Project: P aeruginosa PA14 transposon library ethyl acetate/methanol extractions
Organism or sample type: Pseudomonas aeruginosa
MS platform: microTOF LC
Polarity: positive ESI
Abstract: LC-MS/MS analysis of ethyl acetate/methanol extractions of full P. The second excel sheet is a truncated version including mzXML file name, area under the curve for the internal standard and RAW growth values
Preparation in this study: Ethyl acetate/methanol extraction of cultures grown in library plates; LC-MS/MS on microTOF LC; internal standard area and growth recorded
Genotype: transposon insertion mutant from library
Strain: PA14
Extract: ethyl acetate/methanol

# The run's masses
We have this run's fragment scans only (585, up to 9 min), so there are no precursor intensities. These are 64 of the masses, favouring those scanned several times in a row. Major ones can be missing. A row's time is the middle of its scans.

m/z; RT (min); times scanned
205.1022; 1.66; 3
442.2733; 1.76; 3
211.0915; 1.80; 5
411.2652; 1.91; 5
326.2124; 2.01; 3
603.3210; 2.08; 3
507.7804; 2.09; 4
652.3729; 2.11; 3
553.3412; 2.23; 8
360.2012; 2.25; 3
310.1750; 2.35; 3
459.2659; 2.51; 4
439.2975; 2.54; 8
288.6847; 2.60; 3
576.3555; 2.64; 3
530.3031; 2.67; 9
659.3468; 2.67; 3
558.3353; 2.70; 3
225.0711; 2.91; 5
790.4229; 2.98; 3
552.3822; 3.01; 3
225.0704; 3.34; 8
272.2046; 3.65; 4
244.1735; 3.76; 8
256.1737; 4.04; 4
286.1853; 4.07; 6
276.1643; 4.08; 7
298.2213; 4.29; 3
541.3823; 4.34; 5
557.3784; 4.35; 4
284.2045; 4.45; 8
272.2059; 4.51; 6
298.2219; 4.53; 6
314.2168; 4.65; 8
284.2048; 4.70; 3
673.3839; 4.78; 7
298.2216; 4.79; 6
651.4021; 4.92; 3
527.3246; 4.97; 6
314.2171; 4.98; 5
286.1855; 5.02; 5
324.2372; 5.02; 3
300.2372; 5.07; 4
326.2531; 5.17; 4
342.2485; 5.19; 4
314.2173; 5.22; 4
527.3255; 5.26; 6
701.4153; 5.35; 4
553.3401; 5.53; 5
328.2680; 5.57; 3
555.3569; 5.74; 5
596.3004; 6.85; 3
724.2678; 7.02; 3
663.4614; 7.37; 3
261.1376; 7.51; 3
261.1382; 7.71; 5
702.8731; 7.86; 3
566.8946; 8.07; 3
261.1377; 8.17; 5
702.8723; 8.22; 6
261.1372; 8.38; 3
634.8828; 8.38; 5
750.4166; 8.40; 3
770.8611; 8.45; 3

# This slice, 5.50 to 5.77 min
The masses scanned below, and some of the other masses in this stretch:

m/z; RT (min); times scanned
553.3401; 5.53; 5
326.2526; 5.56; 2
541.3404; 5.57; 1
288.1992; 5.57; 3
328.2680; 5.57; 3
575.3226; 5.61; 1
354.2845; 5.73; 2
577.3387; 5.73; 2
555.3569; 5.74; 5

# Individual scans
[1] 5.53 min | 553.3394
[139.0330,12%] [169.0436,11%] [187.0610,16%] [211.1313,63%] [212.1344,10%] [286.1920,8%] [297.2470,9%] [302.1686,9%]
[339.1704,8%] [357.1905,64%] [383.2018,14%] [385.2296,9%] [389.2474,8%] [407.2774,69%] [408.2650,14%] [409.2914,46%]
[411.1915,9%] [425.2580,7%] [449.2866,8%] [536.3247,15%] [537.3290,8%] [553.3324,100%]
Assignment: Likely formula C28H50O9 ([M+Na]+, ion C28H50NaO9+). This scan alone may not settle the call.
Ranked candidates for C28H50O9 [M+Na]+: CCCCCCC=CCC(CC(=O)OC(CCCCCCC)CC(=O)O)OC1OC(C)C(O)C(O)C1O (0.16) | CCCCCCCC=CC(CC(=O)O)OC(=O)CC(CCCCCCC)OC1OC(C)C(O)C(O)C1O (in silico) (0.05) | none of these (0.79)
Fragment ions: m/z 553.3324 C28H50NaO9+ (precursor) | m/z 425.2580 C23H37O7+ | m/z 407.2774 C22H40NaO5+ | m/z 187.0610 C8H11O5+

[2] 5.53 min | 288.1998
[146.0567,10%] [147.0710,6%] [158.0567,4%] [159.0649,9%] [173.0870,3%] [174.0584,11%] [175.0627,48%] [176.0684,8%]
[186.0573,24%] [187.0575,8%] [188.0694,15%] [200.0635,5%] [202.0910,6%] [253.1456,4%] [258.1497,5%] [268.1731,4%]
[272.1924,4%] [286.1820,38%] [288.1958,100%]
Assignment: Probably not a sample metabolite as such: calcium adduct ion, CaC17H30N+.

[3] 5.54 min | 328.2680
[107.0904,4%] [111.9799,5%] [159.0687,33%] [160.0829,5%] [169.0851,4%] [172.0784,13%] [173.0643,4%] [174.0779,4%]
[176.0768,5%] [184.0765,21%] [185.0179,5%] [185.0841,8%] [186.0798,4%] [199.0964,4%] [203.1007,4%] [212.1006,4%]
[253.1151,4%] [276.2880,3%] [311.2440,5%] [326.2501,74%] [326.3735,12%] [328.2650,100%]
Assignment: Ion formula probably C22H34NO+. This scan alone may not settle the call.

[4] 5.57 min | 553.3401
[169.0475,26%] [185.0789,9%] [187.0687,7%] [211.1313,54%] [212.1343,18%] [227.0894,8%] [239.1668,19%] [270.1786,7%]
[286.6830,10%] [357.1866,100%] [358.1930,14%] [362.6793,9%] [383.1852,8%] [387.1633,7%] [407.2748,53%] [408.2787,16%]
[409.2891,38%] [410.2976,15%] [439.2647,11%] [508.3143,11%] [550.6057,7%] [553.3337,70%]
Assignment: Likely formula C28H50O9 ([M+Na]+, ion C28H50NaO9+). This scan alone may not settle the call.
Ranked candidates for C28H50O9 [M+Na]+: CCCCCCC=CCC(CC(=O)OC(CCCCCCC)CC(=O)O)OC1OC(C)C(O)C(O)C1O (0.15) | CCCCCCCC=CC(CC(=O)O)OC(=O)CC(CCCCCCC)OC1OC(C)C(O)C(O)C1O (in silico) (0.05) | none of these (0.80)
Fragment ions: m/z 553.3337 C28H50NaO9+ (precursor) | m/z 409.2891 C22H42NaO5+ | m/z 407.2748 C22H40NaO5+ | m/z 239.1668 C14H23O3+ | m/z 169.0475 C6H10NaO4+

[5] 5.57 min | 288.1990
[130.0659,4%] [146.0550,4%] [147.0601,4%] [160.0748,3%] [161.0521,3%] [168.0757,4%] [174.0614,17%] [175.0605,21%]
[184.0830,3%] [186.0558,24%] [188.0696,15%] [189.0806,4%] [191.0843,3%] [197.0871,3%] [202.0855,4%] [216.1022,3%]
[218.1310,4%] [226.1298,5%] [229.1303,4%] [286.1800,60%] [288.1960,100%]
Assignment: Probably not a sample metabolite as such: calcium adduct ion, CaC17H30N+.

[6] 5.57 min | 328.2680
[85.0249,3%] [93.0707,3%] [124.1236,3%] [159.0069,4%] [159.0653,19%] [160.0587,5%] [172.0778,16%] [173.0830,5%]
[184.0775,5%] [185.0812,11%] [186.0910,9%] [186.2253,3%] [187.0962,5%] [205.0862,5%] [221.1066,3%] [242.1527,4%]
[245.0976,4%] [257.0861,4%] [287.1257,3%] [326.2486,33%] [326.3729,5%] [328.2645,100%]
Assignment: Ion formula probably C22H34NO+. This scan alone may not settle the call.

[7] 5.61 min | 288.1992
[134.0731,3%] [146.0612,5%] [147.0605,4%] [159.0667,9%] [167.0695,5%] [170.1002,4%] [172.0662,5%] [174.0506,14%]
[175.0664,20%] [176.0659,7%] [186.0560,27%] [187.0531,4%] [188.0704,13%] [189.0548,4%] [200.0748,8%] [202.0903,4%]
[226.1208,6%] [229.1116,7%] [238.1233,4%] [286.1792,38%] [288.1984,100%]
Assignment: Probably not a sample metabolite as such: calcium adduct ion, CaC17H30N+.

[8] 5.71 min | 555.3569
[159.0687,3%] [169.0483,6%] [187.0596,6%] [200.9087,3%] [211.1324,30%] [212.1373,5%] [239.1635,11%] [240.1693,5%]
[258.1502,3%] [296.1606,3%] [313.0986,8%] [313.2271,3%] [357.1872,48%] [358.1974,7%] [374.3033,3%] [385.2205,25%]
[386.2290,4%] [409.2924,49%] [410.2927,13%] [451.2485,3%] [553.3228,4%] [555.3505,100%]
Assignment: [M+Na]+ of C28H52O9; a weak lead is CCCCCCCCCC(CC(=O)O)OC(=O)CC(CCCCCCC)OC1OC(C)C(O)C(O)C1O or something close to it. Likely class: Fatty Acyls.
Ranked candidates for C28H52O9 [M+Na]+: CCCCCCCCCC(CC(=O)O)OC(=O)CC(CCCCCCC)OC1OC(C)C(O)C(O)C1O (0.40) | CCCCCCCCCC(CC(=O)OC(CCCCCCC)CC(=O)O)OC1OC(C)C(O)C(O)C1O (0.15) | none of these (0.45)
Fragment ions: m/z 555.3505 C28H52NaO9+ (precursor) | m/z 409.2924 C22H42NaO5+

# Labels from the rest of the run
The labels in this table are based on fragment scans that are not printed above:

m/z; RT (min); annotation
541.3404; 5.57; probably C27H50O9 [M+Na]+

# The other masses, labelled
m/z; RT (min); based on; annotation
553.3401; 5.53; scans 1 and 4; probably C28H50O9 [M+Na]+
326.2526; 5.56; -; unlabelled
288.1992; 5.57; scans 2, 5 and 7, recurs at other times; probably a calcium adduct ion (perhaps background, or a peak's tail)
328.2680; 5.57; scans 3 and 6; tentatively C22H34NO+
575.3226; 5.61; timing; probably [M+2Na-H]+ of the molecule that gives 553.3401 (C28H50O9)
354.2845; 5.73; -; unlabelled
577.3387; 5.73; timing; probably [M+2Na-H]+ of the molecule that gives 555.3569 (C28H52O9)
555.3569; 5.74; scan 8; tentatively CCCCCCCCCC(CC(=O)O)OC(=O)CC(CCCCCCC)OC1OC(C)C(O)C(O)C1O or an isomer, C28H52O9 [M+Na]+

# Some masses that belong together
- At 5.53 min, 2 masses probably come from one molecule, C28H50O9: 553.3401 [M+Na]+ and 575.3226 [M+2Na-H]+.
- At 5.74 min, 2 masses probably come from one molecule, tentatively CCCCCCCCCC(CC(=O)O)OC(=O)CC(CCCCCCC)OC1OC(C)C(O)C(O)C1O or an isomer (C28H52O9): 555.3569 [M+Na]+ and 577.3387 [M+2Na-H]+.